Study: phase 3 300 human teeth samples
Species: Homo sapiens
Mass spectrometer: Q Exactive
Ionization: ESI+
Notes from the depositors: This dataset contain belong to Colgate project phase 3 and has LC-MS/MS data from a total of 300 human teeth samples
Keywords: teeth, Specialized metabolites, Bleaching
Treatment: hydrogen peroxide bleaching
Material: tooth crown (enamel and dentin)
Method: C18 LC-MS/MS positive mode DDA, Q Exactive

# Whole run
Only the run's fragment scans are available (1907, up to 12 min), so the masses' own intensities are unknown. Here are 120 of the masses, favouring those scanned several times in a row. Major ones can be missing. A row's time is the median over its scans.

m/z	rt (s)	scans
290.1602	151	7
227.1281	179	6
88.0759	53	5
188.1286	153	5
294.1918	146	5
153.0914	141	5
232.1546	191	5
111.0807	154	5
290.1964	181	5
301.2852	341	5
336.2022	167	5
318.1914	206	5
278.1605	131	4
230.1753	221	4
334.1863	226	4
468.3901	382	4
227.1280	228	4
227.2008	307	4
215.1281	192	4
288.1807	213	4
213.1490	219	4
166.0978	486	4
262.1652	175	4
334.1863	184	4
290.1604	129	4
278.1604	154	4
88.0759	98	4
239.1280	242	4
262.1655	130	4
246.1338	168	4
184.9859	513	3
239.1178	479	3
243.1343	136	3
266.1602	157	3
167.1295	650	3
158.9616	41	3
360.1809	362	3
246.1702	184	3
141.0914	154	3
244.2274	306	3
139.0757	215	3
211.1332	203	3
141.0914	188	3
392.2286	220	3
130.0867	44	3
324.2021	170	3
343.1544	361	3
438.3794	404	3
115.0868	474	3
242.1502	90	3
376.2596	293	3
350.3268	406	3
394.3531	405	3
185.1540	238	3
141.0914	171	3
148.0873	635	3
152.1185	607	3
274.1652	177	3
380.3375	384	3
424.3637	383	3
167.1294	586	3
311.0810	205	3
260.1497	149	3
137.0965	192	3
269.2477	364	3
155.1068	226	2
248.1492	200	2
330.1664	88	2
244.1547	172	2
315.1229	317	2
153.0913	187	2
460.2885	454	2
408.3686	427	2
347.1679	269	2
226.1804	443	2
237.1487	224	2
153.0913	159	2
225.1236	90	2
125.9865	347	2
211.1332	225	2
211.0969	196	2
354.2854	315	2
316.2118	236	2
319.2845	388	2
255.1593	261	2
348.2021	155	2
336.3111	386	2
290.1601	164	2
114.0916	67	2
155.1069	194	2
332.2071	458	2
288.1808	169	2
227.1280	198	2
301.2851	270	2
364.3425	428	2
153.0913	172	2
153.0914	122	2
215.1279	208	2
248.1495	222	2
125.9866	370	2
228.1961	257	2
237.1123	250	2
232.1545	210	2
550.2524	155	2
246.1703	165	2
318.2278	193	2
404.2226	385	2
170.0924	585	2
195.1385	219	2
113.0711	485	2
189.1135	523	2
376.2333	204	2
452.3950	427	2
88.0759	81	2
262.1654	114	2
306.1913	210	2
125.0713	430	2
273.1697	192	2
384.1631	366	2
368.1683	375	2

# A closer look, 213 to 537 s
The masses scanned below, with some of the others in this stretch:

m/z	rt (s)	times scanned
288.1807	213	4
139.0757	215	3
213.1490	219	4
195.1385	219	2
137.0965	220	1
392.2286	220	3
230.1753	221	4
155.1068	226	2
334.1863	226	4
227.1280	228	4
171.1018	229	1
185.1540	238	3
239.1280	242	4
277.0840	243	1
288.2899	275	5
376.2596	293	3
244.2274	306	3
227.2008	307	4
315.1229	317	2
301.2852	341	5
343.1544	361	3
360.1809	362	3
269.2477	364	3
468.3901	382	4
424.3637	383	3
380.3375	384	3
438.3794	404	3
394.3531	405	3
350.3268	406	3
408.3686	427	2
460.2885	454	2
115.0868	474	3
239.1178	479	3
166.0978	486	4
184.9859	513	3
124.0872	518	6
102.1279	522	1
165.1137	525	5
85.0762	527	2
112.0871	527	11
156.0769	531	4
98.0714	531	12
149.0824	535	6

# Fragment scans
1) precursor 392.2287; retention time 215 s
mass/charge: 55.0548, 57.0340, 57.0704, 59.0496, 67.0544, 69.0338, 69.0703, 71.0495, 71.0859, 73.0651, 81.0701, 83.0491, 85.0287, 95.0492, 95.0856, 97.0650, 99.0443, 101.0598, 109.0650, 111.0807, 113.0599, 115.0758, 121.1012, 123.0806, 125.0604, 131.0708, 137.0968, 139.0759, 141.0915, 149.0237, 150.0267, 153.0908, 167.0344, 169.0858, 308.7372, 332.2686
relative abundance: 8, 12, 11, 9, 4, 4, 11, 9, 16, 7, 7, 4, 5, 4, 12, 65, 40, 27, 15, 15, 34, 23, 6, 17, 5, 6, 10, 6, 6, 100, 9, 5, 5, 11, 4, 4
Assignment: Ion C18H34NO8+, likely [M+NH4]+ of C18H30O8; structure open. (p = 0.97)

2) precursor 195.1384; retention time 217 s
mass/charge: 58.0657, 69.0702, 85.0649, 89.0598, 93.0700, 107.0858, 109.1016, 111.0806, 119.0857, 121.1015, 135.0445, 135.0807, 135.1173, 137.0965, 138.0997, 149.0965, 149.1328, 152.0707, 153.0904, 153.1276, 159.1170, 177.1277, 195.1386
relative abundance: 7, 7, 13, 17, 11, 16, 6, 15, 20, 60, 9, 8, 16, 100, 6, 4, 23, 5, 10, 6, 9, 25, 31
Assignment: Composition C12H19O2+; not identified further. (p = 1.00)

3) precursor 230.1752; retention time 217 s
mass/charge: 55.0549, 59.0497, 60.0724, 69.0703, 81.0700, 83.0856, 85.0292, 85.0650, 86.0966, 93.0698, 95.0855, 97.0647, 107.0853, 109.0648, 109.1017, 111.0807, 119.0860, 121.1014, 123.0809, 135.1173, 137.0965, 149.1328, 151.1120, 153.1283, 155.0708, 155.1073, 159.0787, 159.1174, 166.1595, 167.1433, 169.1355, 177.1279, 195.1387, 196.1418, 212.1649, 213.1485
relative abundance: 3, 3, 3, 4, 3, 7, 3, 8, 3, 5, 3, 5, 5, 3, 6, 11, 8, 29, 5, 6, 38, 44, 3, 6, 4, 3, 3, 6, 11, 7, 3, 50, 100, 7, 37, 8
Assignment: Composition C12H24NO3+; not identified further. (p = 1.00) Likely class: Lactones.

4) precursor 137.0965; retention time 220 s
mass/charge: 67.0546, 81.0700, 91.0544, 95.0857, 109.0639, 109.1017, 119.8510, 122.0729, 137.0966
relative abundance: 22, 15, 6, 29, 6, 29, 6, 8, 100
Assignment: Composition C9H13O+; not identified further. (p = 1.00).
Structure candidates for C9H12O [M+H]+, most likely first: 4-Ethyl-2-methylphenol, CCc1ccc(O)c(C)c1 0.05; 2-Ethyl-6-methylphenol, CCc1cccc(C)c1O 0.04; Cc1ccc(C(C)O)cc1 0.04; 2-Ethyl-4-methylphenol, CCc1cc(C)ccc1O 0.03; not listed 0.84

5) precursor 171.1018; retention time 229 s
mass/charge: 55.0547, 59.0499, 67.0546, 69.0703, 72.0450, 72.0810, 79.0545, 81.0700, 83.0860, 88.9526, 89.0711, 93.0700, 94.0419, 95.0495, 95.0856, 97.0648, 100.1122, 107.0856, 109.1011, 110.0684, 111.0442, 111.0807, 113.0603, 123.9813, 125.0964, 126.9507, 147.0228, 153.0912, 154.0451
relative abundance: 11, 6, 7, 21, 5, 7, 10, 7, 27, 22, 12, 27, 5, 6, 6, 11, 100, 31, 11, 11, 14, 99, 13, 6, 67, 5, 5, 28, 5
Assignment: Ion C9H15O3+, likely [M+H]+ of C9H14O3; structure open. (p = 0.92)

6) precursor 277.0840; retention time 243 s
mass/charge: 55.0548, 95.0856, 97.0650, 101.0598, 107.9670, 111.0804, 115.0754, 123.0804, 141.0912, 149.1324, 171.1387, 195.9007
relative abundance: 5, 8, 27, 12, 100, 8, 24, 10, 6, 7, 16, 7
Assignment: Ion formula probably C13H18KO4+. Another ion of the same compound would help confirm this. Much of the strong signal is not assigned to this ion.

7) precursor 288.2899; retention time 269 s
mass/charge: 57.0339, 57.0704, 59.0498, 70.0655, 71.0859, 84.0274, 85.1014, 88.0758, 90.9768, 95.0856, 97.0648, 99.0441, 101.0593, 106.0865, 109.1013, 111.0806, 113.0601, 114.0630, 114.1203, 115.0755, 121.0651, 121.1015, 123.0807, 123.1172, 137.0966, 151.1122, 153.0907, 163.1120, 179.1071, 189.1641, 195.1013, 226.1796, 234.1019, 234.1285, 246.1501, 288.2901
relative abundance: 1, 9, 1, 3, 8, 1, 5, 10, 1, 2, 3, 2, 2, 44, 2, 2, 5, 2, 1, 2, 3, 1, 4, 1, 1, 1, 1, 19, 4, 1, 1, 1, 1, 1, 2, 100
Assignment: Ion formula probably C17H38NO2+. (p = 0.87).
Structure candidates for C17H34O2 [M+NH4]+, most likely first: Methyl hexadecanoate, CCCCCCCCCCCCCCCC(=O)OC 0.28; FA 17:0, CCCCCCCCCCCCCCCCC(=O)O 0.05; not listed 0.67

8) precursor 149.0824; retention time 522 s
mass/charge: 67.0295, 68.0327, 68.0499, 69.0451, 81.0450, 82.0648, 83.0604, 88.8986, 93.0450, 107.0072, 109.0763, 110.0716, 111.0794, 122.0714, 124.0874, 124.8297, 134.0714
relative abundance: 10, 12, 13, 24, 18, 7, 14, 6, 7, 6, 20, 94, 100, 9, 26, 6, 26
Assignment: Ion formula probably C7H9N4+. (p = 0.90)

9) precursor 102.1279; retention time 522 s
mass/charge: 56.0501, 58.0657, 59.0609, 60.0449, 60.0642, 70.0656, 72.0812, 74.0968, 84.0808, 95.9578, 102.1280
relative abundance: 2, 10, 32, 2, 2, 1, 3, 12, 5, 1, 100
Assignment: Composition C6H16N+; not identified further.

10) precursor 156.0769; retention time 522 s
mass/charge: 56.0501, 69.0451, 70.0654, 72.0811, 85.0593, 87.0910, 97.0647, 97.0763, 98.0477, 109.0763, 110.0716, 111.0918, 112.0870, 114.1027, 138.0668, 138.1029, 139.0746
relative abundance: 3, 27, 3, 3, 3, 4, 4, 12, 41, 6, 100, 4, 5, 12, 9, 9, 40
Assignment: Likely histidine, NC(Cc1c[nH]cn1)C(=O)O (C6H9N3O2, [M+H]+). (p = 0.78).
Structure candidates for C6H9N3O2 [M+H]+, most likely first: histidine, NC(Cc1c[nH]cn1)C(=O)O 0.78; not listed 0.22

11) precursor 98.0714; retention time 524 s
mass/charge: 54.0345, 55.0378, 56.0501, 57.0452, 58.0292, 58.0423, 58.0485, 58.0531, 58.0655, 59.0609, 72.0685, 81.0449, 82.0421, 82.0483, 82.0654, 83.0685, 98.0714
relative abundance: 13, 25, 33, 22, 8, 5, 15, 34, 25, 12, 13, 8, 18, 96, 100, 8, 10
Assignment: Composition C4H8N3+; not identified further. Much of the strong signal is not assigned to this ion.

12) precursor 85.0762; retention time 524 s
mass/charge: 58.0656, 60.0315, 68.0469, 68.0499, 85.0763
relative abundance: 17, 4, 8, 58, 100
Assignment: Ion C4H9N2+, likely [M+H]+ of C4H8N2; structure open. This scan alone may not settle the call. (p = 0.85)

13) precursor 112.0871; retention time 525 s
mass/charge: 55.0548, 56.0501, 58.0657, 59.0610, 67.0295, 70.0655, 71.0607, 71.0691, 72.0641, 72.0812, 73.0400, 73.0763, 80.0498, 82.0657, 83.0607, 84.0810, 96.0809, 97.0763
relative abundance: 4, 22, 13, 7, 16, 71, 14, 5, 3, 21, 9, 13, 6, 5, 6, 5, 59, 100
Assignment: Ion C5H10N3+, likely [M+H]+ of C5H9N3; structure open. (p = 0.87)

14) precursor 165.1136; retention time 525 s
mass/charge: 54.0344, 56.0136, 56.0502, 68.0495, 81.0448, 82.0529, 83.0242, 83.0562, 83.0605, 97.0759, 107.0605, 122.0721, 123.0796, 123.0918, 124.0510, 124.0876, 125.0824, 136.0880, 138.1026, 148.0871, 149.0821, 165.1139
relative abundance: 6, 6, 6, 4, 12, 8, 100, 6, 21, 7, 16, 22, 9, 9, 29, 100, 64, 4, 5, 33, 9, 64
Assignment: Composition C8H13N4+; not identified further. (p = 1.00)

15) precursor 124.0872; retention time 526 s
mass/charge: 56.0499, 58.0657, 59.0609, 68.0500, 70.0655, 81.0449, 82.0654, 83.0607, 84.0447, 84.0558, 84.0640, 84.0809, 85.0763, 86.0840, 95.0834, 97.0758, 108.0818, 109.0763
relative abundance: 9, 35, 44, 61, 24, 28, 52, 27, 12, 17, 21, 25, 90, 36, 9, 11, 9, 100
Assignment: Composition C6H10N3+; not identified further. (p = 0.92)

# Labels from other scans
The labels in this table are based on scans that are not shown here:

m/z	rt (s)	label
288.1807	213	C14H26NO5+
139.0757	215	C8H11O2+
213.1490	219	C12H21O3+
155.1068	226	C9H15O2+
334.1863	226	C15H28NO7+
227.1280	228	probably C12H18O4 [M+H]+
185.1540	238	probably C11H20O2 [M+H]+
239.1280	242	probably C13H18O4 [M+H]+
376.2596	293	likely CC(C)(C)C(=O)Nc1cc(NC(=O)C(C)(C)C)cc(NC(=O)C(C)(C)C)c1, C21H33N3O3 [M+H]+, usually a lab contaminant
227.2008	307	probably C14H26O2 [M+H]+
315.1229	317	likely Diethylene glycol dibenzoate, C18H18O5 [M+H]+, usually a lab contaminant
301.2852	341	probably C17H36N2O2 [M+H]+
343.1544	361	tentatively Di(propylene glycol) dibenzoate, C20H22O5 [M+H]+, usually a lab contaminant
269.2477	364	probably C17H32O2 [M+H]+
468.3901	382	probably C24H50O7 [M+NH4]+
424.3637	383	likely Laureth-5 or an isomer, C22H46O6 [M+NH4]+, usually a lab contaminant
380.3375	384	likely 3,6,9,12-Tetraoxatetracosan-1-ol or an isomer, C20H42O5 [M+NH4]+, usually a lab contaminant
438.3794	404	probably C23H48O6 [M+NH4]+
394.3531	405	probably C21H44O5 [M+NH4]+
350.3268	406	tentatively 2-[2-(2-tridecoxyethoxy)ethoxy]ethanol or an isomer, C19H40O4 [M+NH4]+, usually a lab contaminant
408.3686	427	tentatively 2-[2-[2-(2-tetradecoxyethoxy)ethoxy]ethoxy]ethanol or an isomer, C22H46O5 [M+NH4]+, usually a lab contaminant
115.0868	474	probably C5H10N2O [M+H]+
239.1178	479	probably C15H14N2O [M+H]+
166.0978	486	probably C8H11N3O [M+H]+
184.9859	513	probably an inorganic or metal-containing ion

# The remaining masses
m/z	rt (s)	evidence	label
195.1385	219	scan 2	C12H19O2+
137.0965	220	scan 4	C9H13O+
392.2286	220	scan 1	probably C18H30O8 [M+NH4]+
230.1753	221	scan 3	C12H24NO3+
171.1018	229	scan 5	probably C9H14O3 [M+H]+
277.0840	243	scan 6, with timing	probably [M+K]+ of the molecule that gives 239.1280 (C13H18O4)
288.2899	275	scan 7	tentatively C17H38NO2+
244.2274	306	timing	probably [M+NH4]+ of the molecule that gives 227.2008 (C14H26O2)
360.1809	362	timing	probably [M+NH4]+ of the molecule that gives 343.1544 (tentatively Di(propylene glycol) dibenzoate), usually a lab contaminant
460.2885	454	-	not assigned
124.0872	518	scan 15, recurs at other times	C6H10N3+ (perhaps background, or a peak's tail)
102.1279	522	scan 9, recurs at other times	probably C6H16N+ (perhaps background, or a peak's tail)
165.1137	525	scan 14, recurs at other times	C8H13N4+ (perhaps background, or a peak's tail)
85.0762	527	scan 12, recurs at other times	probably C4H8N2 [M+H]+ (perhaps background, or a peak's tail)
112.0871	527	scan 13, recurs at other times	probably C5H9N3 [M+H]+ (perhaps background, or a peak's tail)
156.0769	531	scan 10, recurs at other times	likely histidine, C6H9N3O2 [M+H]+ (perhaps background, or a peak's tail)
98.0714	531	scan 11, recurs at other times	probably C4H8N3+ (the spectrum may be mixed) (perhaps background, or a peak's tail)
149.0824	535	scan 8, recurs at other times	tentatively C7H9N4+ (perhaps background, or a peak's tail)

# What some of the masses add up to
- At 242 s, 2 masses probably come from one molecule, C13H18O4: 239.1280 [M+H]+ and 277.0840 [M+K]+.
- At 307 s, 2 masses probably come from one molecule, C14H26O2: 227.2008 [M+H]+ and 244.2274 [M+NH4]+.
- At 361 s, 2 masses probably come from one molecule, tentatively Di(propylene glycol) dibenzoate (C20H22O5), usually a lab contaminant: 343.1544 [M+H]+ and 360.1809 [M+NH4]+.